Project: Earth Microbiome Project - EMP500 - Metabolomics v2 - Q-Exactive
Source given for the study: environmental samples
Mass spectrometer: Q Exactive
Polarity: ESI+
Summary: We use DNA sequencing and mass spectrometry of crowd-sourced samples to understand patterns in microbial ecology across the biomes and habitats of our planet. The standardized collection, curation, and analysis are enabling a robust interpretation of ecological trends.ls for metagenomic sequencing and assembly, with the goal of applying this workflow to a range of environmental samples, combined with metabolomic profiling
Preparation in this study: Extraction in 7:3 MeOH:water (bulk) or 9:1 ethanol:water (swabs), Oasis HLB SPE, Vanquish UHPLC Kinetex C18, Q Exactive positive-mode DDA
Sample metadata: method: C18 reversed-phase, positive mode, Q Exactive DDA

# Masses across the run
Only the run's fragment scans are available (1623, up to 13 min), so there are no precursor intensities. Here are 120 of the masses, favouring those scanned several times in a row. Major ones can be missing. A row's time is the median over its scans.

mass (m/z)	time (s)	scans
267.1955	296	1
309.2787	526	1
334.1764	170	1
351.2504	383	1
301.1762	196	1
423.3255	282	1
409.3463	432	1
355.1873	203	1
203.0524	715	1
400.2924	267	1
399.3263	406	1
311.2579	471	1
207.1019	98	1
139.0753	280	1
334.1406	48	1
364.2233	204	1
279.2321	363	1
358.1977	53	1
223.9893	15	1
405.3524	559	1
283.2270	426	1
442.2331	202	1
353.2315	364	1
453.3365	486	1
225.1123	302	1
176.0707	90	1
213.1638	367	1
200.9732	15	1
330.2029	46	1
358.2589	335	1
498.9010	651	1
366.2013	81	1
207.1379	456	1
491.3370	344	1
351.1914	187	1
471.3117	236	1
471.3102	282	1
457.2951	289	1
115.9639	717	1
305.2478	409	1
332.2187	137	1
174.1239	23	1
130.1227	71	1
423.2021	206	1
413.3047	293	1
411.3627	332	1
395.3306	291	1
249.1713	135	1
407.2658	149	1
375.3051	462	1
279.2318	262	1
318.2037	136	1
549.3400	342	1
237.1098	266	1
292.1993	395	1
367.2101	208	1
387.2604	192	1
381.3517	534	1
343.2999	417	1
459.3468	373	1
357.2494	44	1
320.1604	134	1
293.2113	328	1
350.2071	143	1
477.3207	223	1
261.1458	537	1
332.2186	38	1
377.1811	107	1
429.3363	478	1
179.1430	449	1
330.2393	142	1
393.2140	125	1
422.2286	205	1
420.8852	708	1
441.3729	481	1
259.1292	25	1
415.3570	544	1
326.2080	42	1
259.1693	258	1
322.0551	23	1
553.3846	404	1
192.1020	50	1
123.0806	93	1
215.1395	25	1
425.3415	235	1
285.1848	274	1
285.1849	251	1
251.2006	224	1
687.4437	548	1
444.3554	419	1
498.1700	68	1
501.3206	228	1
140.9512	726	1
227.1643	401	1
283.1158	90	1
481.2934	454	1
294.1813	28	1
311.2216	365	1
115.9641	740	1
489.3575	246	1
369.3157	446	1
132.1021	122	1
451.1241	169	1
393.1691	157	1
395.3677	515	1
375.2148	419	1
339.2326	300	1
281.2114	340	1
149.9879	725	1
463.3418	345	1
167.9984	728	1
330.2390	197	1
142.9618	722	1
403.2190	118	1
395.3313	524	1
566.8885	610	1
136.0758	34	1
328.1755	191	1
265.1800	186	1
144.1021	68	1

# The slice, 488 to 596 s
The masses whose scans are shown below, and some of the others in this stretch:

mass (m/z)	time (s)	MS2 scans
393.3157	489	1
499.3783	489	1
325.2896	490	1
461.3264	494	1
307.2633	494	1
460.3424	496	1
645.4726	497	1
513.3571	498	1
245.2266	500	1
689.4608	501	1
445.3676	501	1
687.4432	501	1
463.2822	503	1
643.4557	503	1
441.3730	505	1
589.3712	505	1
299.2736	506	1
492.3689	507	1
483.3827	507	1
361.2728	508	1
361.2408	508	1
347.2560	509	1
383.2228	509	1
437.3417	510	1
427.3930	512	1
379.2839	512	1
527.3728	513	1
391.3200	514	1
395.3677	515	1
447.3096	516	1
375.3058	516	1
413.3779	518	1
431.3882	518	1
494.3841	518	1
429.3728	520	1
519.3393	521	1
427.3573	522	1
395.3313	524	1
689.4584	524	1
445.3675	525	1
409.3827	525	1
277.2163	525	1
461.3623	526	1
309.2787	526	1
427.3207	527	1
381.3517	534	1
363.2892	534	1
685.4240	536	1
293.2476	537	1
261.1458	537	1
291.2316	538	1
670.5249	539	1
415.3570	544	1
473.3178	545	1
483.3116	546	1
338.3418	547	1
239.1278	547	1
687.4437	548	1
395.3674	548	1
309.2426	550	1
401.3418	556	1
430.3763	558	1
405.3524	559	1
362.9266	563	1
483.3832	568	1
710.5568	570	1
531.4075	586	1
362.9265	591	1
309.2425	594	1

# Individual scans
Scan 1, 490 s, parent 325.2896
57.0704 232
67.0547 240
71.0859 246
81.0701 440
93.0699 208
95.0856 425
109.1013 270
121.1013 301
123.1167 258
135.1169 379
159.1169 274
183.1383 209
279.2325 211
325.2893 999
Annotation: Composition C24H37+; not identified further. Confidence 0.94.
Peaks: m/z 325.2893 C24H37+ (precursor); m/z 123.1167 C9H15+; m/z 109.1013 C8H13+; m/z 95.0856 C7H11+; m/z 93.0699 C7H9+; m/z 81.0701 C6H9+; m/z 71.0859 C5H11+; m/z 67.0547 C5H7+; m/z 57.0704 C4H9+

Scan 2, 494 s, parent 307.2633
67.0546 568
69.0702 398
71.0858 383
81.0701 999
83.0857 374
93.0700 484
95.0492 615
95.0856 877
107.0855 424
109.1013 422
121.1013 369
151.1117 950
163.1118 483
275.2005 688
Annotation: Composition C20H35O2+; not identified further. Confidence 1.00.
Peaks: m/z 163.1118 C11H15O+; m/z 151.1117 C10H15O+; m/z 109.1013 C8H13+; m/z 107.0855 C8H11+; m/z 95.0856 C7H11+; m/z 95.0492 C6H7O+; m/z 93.0700 C7H9+; m/z 83.0857 C6H11+; m/z 81.0701 C6H9+; m/z 71.0858 C5H11+; m/z 69.0702 C5H9+; m/z 67.0546 C5H7+

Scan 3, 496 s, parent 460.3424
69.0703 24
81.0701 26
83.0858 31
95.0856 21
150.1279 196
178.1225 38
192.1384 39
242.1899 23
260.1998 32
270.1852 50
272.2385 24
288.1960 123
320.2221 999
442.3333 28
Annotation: Composition C28H46NO4+; not identified further. This scan alone may not settle the call. Confidence 0.93.
Peaks: m/z 320.2221 C19H30NO3+; m/z 288.1960 C18H26NO2+; m/z 270.1852 C18H24NO+; m/z 150.1279 C10H16N+

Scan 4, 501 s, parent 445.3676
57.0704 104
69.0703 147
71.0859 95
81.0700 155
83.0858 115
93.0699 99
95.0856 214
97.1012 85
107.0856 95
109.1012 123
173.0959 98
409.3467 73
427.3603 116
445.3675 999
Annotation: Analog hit: Ergosterol peroxide | CC(C)C(C)C=CC(C)C1CCC2C1(C)CCC1C23C=CC2(CC(O)CCC12C)OO3 | [M+H]+ | delta +16.0313 | +CH4. So [M+H]+ of C29H48O3. Treat the relationship as a lead only.
Peaks: m/z 445.3675 C29H49O3+ (precursor); m/z 409.3467 C29H45O+ (loss of 2 H2O); m/z 173.0959 C12H13O+; m/z 109.1012 C8H13+; m/z 107.0856 C8H11+; m/z 97.1012 C7H13+; m/z 95.0856 C7H11+; m/z 93.0699 C7H9+; m/z 83.0858 C6H11+; m/z 81.0700 C6H9+; m/z 71.0859 C5H11+; m/z 69.0703 C5H9+; m/z 57.0704 C4H9+

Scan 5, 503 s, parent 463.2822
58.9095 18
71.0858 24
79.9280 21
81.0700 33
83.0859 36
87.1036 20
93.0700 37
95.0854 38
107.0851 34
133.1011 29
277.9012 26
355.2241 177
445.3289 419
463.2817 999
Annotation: Ion formula probably C28H40NaO4+. This scan alone may not settle the call.

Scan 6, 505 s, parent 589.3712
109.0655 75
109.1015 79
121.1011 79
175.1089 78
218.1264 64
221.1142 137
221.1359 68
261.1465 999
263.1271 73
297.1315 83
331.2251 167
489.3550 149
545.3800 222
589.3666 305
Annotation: Precursor loses CO2 to 545.3800. By mass alone: 109.1015 C8H13+.

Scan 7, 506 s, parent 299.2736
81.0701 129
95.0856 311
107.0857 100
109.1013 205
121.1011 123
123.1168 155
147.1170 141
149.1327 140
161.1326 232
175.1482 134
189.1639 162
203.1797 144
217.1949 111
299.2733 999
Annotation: Composition C22H35+; not identified further. Confidence 0.98.
Peaks: m/z 299.2733 C22H35+ (precursor); m/z 217.1949 C16H25+ (loss of C6H10); m/z 203.1797 C15H23+ (loss of C7H12); m/z 189.1639 C14H21+; m/z 175.1482 C13H19+; m/z 161.1326 C12H17+; m/z 149.1327 C11H17+; m/z 123.1168 C9H15+; m/z 109.1013 C8H13+; m/z 107.0857 C8H11+; m/z 95.0856 C7H11+; m/z 81.0701 C6H9+

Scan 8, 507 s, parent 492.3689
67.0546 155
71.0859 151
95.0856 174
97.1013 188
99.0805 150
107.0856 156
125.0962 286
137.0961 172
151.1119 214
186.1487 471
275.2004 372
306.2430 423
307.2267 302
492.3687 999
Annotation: Ion formula probably C29H50NO5+. Confidence 0.70.
Peaks: m/z 492.3687 C29H50NO5+ (precursor); m/z 307.2267 C19H31O3+; m/z 306.2430 C19H32NO2+; m/z 275.2004 C18H27O2+; m/z 186.1487 C10H20NO2+; m/z 151.1119 C10H15O+; m/z 137.0961 C9H13O+; m/z 125.0962 C8H13O+; m/z 107.0856 C8H11+; m/z 99.0805 C6H11O+; m/z 97.1013 C7H13+; m/z 95.0856 C7H11+; m/z 71.0859 C5H11+; m/z 67.0546 C5H7+

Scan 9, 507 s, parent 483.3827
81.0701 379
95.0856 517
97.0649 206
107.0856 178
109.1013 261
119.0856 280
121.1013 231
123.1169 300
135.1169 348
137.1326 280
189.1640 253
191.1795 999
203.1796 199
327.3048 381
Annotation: Ion C32H51O3+, likely [M+H]+ of C32H50O3; structure open. Confidence 0.87. Class: Prenol lipids.
Peaks: m/z 327.3048 C24H39+; m/z 203.1796 C15H23+; m/z 191.1795 C14H23+; m/z 189.1640 C14H21+; m/z 137.1326 C10H17+; m/z 123.1169 C9H15+; m/z 119.0856 C9H11+; m/z 109.1013 C8H13+; m/z 107.0856 C8H11+; m/z 97.0649 C6H9O+; m/z 95.0856 C7H11+; m/z 81.0701 C6H9+

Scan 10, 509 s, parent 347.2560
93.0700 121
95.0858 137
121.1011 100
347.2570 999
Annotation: Composition C20H36NaO3+; not identified further. This ion alone may not settle the call. Confidence 0.97.
Peaks: m/z 347.2570 C20H36NaO3+ (precursor); m/z 95.0858 C7H11+; m/z 93.0700 C7H9+

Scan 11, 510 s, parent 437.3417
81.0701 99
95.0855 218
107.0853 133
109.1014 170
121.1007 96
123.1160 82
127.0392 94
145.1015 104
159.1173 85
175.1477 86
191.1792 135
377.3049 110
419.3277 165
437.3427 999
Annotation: Composition C30H45O2+; not identified further. Confidence 1.00.
Peaks: m/z 437.3427 C30H45O2+ (precursor); m/z 191.1792 C14H23+; m/z 175.1477 C13H19+; m/z 123.1160 C9H15+; m/z 109.1014 C8H13+; m/z 107.0853 C8H11+; m/z 95.0855 C7H11+; m/z 81.0701 C6H9+

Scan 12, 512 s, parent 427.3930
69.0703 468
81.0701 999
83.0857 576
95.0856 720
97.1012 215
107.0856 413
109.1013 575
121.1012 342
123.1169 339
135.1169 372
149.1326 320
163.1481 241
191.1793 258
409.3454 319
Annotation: Ion C30H51O+, likely [M+H]+ of C30H50O; structure open. Confidence 0.93.
Ranked candidates for C30H50O [M+H]+: 0.48 Friedelin, CC1C(=O)CCC2C1(C)CCC1C2(C)CCC2(C)C3CC(C)(C)CCC3(C)CCC12C; 0.08 Germanicol, CC1(C)C=C2C3CCC4C5(C)CCC(O)C(C)(C)C5CCC4(C)C3(C)CCC2(C)CC1; 0.05 CC1C(=O)CCC2C1(C)CCC1(C)C3(C)CCC4(C)CCC(C)(C)CC4C3CCC21C; 0.03 CC1CC(C)(C)CC2C1CCC1(C)C3CCC4(C)C(C)C(=O)CCC4C3(C)CCC21C; 0.36 none of these
Peaks: m/z 191.1793 C14H23+; m/z 163.1481 C12H19+; m/z 149.1326 C11H17+; m/z 123.1169 C9H15+; m/z 109.1013 C8H13+; m/z 107.0856 C8H11+; m/z 97.1012 C7H13+; m/z 95.0856 C7H11+; m/z 83.0857 C6H11+; m/z 81.0701 C6H9+; m/z 69.0703 C5H9+

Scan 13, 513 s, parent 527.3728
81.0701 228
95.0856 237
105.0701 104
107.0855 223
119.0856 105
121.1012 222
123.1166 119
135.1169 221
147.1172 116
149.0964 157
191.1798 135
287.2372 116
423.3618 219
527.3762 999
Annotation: Ion C33H51O5+, likely [M+H]+ of C33H50O5; structure open. Confidence 0.89. Class: Prenol lipids.
Peaks: m/z 527.3762 C33H51O5+ (precursor); m/z 423.3618 C30H47O+; m/z 287.2372 C20H31O+; m/z 191.1798 C14H23+; m/z 149.0964 C10H13O+; m/z 123.1166 C9H15+; m/z 119.0856 C9H11+; m/z 107.0855 C8H11+; m/z 105.0701 C8H9+; m/z 95.0856 C7H11+; m/z 81.0701 C6H9+

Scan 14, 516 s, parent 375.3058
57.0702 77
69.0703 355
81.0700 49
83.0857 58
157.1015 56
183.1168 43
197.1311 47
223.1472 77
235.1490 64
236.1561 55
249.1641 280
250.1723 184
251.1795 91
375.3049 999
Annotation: Composition C28H39+; not identified further. Confidence 1.00.
Peaks: m/z 375.3049 C28H39+ (precursor); m/z 251.1795 C19H23+; m/z 250.1723 C19H22+•; m/z 249.1641 C19H21+; m/z 236.1561 C18H20+•; m/z 235.1490 C18H19+; m/z 183.1168 C14H15+; m/z 157.1015 C12H13+; m/z 83.0857 C6H11+; m/z 81.0700 C6H9+; m/z 69.0703 C5H9+; m/z 57.0702 C4H9+

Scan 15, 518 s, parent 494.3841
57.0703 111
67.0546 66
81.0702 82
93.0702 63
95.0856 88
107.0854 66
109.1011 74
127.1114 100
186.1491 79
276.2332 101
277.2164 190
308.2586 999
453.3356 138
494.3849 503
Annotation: Composition C29H52NO5+; not identified further. Confidence 0.95.
Peaks: m/z 494.3849 C29H52NO5+ (precursor); m/z 308.2586 C19H34NO2+; m/z 277.2164 C18H29O2+; m/z 276.2332 C18H30NO+; m/z 186.1491 C10H20NO2+; m/z 127.1114 C8H15O+; m/z 109.1011 C8H13+; m/z 107.0854 C8H11+; m/z 95.0856 C7H11+; m/z 93.0702 C7H9+; m/z 81.0702 C6H9+; m/z 67.0546 C5H7+; m/z 57.0703 C4H9+

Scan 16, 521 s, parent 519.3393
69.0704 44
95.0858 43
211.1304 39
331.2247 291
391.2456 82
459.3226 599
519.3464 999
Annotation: By mass alone: 95.0858 C7H11+, 69.0704 C5H9+.

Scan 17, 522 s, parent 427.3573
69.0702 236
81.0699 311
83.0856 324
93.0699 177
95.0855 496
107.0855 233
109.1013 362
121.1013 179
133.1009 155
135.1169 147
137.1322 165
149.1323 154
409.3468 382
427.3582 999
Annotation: Composition C29H47O2+; not identified further. Confidence 0.97.
Peaks: m/z 427.3582 C29H47O2+ (precursor); m/z 409.3468 C29H45O+ (loss of H2O); m/z 149.1323 C11H17+; m/z 137.1322 C10H17+; m/z 109.1013 C8H13+; m/z 107.0855 C8H11+; m/z 95.0855 C7H11+; m/z 93.0699 C7H9+; m/z 83.0856 C6H11+; m/z 81.0699 C6H9+; m/z 69.0702 C5H9+

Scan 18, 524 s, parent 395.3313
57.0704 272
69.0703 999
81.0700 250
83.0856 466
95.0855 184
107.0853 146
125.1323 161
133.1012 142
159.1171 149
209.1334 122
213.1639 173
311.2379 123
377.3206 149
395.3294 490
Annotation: Composition C28H43O+; not identified further. Confidence 1.00. Class: Steroids and steroid derivatives.
Ranked candidates: 0.11 Cerevisterol, CC(C)C(C)C=CC(C)C1CCC2C3=CC(O)C4(O)CC(O)CCC4(C)C3CCC21C as [M+H-2H2O]+; 0.10 CC(C)=C(C)C=CC(C)C1CCC2C3=CC=C4CC(O)CCC4(C)C3CCC21C as [M+H]+; 0.08 CC(C)=C(C)C=CC(C)C1CCC2C3=CC=C4CCCC(O)C4(C)C3CCC21C as [M+H]+; 0.71 none of these
Peaks: m/z 395.3294 C28H43O+ (precursor); m/z 377.3206 C28H41+ (loss of H2O); m/z 311.2379 C22H31O+ (loss of C6H12); m/z 213.1639 C16H21+; m/z 209.1334 C16H17+; m/z 125.1323 C9H17+; m/z 107.0853 C8H11+; m/z 95.0855 C7H11+; m/z 83.0856 C6H11+; m/z 81.0700 C6H9+; m/z 69.0703 C5H9+; m/z 57.0704 C4H9+

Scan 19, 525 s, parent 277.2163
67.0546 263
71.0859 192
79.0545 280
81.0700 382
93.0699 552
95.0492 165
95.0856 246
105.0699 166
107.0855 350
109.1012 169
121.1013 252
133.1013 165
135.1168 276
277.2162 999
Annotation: Composition C18H29O2+; not identified further. Confidence 1.00.
Peaks: m/z 277.2162 C18H29O2+ (precursor); m/z 109.1012 C8H13+; m/z 107.0855 C8H11+; m/z 105.0699 C8H9+; m/z 95.0856 C7H11+; m/z 95.0492 C6H7O+; m/z 93.0699 C7H9+; m/z 81.0700 C6H9+; m/z 79.0545 C6H7+; m/z 71.0859 C5H11+; m/z 67.0546 C5H7+

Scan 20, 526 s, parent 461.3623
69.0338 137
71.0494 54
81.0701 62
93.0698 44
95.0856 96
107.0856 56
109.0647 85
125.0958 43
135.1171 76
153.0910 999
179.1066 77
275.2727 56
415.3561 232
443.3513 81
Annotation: Composition C29H49O4+; not identified further. Confidence 0.99.
Peaks: m/z 443.3513 C29H47O3+ (loss of H2O); m/z 415.3561 C28H47O2+ (loss of CH2O2); m/z 275.2727 C20H35+; m/z 179.1066 C11H15O2+; m/z 153.0910 C9H13O2+; m/z 125.0958 C8H13O+; m/z 109.0647 C7H9O+; m/z 107.0856 C8H11+; m/z 95.0856 C7H11+; m/z 93.0698 C7H9+; m/z 81.0701 C6H9+; m/z 71.0494 C4H7O+; m/z 69.0338 C4H5O+

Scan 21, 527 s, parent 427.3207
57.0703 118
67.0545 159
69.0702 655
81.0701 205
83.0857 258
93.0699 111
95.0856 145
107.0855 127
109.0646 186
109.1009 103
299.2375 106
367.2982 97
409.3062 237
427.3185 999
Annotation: Composition C28H43O3+; not identified further. Confidence 1.00.
Peaks: m/z 427.3185 C28H43O3+ (precursor); m/z 299.2375 C21H31O+; m/z 109.1009 C8H13+; m/z 109.0646 C7H9O+; m/z 107.0855 C8H11+; m/z 95.0856 C7H11+; m/z 93.0699 C7H9+; m/z 83.0857 C6H11+; m/z 81.0701 C6H9+; m/z 69.0702 C5H9+; m/z 67.0545 C5H7+; m/z 57.0703 C4H9+

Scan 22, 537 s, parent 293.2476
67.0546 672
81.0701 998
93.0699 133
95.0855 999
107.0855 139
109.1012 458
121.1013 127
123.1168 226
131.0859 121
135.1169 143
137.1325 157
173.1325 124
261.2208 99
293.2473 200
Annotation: Composition C19H33O2+; not identified further. Confidence 1.00. Class: Fatty Acyls.
Peaks: m/z 293.2473 C19H33O2+ (precursor); m/z 261.2208 C18H29O+ (loss of CH4O); m/z 137.1325 C10H17+; m/z 123.1168 C9H15+; m/z 109.1012 C8H13+; m/z 107.0855 C8H11+; m/z 95.0855 C7H11+; m/z 93.0699 C7H9+; m/z 81.0701 C6H9+; m/z 67.0546 C5H7+

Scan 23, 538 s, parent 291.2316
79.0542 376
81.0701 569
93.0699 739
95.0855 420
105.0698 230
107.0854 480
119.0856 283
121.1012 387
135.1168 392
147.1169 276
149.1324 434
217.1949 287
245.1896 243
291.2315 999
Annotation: Composition C19H31O2+; not identified further. Confidence 0.99.
Peaks: m/z 291.2315 C19H31O2+ (precursor); m/z 245.1896 C17H25O+ (loss of C2H6O); m/z 217.1949 C16H25+ (loss of C3H6O2); m/z 149.1324 C11H17+; m/z 119.0856 C9H11+; m/z 107.0854 C8H11+; m/z 105.0698 C8H9+; m/z 95.0855 C7H11+; m/z 93.0699 C7H9+; m/z 81.0701 C6H9+; m/z 79.0542 C6H7+

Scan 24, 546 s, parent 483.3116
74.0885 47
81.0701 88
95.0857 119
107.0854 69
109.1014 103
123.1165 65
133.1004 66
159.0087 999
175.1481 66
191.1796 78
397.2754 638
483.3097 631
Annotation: Ion formula probably C25H48NaO5S+. Confidence 0.78.
Peaks: m/z 483.3097 C25H48NaO5S+ (precursor); m/z 397.2754 C21H42NaO3S+ (loss of C4H6O2); m/z 191.1796 C14H23+; m/z 175.1481 C13H19+; m/z 123.1165 C9H15+; m/z 109.1014 C8H13+; m/z 107.0854 C8H11+; m/z 95.0857 C7H11+; m/z 81.0701 C6H9+

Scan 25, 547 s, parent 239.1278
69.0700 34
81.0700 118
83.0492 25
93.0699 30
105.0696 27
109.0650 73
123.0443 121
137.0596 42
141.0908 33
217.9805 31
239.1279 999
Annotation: Composition C13H19O4+; not identified further. Confidence 0.98.
Ranked candidates for C13H18O4 [M+H]+: 0.26 CCC(C)C(=O)OC1C2CC3C(=O)OC1C3C2; 0.06 Sporothriolide, C=C1C(=O)OC2C(CCCCCC)OC(=O)C12; 0.03 CC(C)(C)C(=O)OC1C2CC3C(=O)OC1C3C2; 0.65 none of these
Peaks: m/z 239.1279 C13H19O4+ (precursor); m/z 141.0908 C8H13O2+ (loss of C5H6O2); m/z 137.0596 C8H9O2+; m/z 123.0443 C7H7O2+; m/z 109.0650 C7H9O+; m/z 105.0696 C8H9+; m/z 93.0699 C7H9+; m/z 83.0492 C5H7O+; m/z 81.0700 C6H9+; m/z 69.0700 C5H9+

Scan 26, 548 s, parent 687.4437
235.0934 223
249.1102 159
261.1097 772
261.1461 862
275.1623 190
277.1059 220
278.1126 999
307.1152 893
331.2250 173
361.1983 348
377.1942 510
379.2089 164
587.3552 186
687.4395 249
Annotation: Formula candidates: C38H64NaO9+, score 0.12.

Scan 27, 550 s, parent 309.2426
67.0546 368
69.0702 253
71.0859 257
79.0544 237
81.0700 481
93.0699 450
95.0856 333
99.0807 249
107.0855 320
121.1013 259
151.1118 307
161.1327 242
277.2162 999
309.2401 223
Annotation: Tentatively the lipid FA 18:3;O methyl ester (C19H32O3, [M+H]+). Confidence 0.63.
Peaks: m/z 309.2401 C19H33O3+ (precursor); m/z 277.2162 C18H29O2+ (loss of CH4O); m/z 161.1327 C12H17+; m/z 151.1118 C10H15O+; m/z 107.0855 C8H11+; m/z 99.0807 C6H11O+; m/z 95.0856 C7H11+; m/z 93.0699 C7H9+; m/z 81.0700 C6H9+; m/z 79.0544 C6H7+; m/z 71.0859 C5H11+; m/z 69.0702 C5H9+; m/z 67.0546 C5H7+

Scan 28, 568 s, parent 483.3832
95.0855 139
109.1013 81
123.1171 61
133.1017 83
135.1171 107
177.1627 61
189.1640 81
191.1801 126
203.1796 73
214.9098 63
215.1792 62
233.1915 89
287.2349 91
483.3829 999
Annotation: Composition C32H51O3+; not identified further. Confidence 1.00. Class: Prenol lipids.
Peaks: m/z 483.3829 C32H51O3+ (precursor); m/z 215.1792 C16H23+; m/z 203.1796 C15H23+; m/z 191.1801 C14H23+; m/z 189.1640 C14H21+; m/z 123.1171 C9H15+; m/z 109.1013 C8H13+; m/z 95.0855 C7H11+

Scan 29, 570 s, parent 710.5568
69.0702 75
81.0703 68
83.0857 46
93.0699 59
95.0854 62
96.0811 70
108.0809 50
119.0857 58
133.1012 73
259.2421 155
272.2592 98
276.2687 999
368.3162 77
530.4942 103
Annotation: Composition C41H76NO8+; not identified further. Confidence 0.93. Class: Sphingolipids.
Peaks: m/z 530.4942 C35H64NO2+; m/z 368.3162 C22H42NO3+; m/z 276.2687 C19H34N+; m/z 272.2592 C16H34NO2+; m/z 259.2421 C19H31+; m/z 119.0857 C9H11+; m/z 108.0809 C7H10N+; m/z 96.0811 C6H10N+; m/z 95.0854 C7H11+; m/z 93.0699 C7H9+; m/z 83.0857 C6H11+; m/z 81.0703 C6H9+; m/z 69.0702 C5H9+

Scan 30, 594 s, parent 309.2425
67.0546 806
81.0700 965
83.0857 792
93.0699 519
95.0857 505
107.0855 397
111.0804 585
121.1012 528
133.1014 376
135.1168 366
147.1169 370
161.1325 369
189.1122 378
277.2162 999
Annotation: Tentatively the lipid FA 18:3;O methyl ester (C19H32O3, [M+H]+). Confidence 0.62.
Peaks: m/z 277.2162 C18H29O2+ (loss of CH4O); m/z 161.1325 C12H17+; m/z 111.0804 C7H11O+; m/z 107.0855 C8H11+; m/z 95.0857 C7H11+; m/z 93.0699 C7H9+; m/z 83.0857 C6H11+; m/z 81.0700 C6H9+; m/z 67.0546 C5H7+

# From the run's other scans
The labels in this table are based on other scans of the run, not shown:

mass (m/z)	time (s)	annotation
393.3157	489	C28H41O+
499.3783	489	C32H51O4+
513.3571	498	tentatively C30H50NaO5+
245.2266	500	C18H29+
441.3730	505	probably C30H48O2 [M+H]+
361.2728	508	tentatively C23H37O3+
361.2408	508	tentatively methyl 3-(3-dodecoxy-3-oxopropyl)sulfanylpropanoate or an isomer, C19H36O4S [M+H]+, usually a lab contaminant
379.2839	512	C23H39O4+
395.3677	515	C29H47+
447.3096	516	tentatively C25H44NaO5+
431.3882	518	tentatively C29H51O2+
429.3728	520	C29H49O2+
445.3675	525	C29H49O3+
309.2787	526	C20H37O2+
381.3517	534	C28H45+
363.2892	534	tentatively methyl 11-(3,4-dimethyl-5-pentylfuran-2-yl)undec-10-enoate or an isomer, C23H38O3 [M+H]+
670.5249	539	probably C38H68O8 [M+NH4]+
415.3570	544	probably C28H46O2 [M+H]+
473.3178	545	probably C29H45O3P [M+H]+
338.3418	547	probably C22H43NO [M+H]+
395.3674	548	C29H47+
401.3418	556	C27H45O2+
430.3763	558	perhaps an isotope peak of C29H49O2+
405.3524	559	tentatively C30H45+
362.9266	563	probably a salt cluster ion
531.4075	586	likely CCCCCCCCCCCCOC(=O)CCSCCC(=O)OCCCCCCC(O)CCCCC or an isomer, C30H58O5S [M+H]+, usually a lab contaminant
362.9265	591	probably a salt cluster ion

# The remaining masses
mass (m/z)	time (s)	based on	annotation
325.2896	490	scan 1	C24H37+
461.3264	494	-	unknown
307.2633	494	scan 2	C20H35O2+
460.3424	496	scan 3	probably C28H46NO4+
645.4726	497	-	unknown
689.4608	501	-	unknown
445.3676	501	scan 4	probably C29H48O3 [M+H]+
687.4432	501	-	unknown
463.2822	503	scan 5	tentatively C28H40NaO4+
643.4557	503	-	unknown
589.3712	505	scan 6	unknown
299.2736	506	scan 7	C22H35+
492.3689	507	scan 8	tentatively C29H50NO5+
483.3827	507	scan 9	probably C32H50O3 [M+H]+
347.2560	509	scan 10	probably C20H36NaO3+
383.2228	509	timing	probably [M+Na]+ of the molecule that gives 361.2408 (C19H36O4S), usually a lab contaminant
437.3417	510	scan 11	C30H45O2+
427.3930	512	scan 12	probably C30H50O [M+H]+
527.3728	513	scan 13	probably C33H50O5 [M+H]+
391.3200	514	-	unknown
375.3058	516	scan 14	C28H39+
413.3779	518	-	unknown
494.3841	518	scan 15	C29H52NO5+
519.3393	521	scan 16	unknown
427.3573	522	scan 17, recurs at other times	C29H47O2+ (perhaps background, or a peak's tail)
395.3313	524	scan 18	C28H43O+
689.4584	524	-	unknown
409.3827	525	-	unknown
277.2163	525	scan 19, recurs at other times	C18H29O2+ (perhaps background, or a peak's tail)
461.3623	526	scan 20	C29H49O4+
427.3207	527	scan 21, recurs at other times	C28H43O3+ (perhaps background, or a peak's tail)
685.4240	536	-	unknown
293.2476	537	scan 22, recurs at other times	C19H33O2+ (perhaps background, or a peak's tail)
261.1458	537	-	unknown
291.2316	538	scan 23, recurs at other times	C19H31O2+ (perhaps background, or a peak's tail)
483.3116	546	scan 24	tentatively C25H48NaO5S+
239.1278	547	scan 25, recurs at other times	C13H19O4+ (perhaps background, or a peak's tail)
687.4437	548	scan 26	unknown
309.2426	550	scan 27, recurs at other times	tentatively FA 18:3;O methyl ester, C19H32O3 [M+H]+ (perhaps background, or a peak's tail)
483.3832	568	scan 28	C32H51O3+
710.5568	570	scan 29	C41H76NO8+
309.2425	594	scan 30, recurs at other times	tentatively FA 18:3;O methyl ester, C19H32O3 [M+H]+ (perhaps background, or a peak's tail)

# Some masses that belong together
- At 508 s, 2 masses probably come from one molecule, tentatively methyl 3-(3-dodecoxy-3-oxopropyl)sulfanylpropanoate or an isomer (C19H36O4S), usually a lab contaminant: 361.2408 [M+H]+ and 383.2228 [M+Na]+.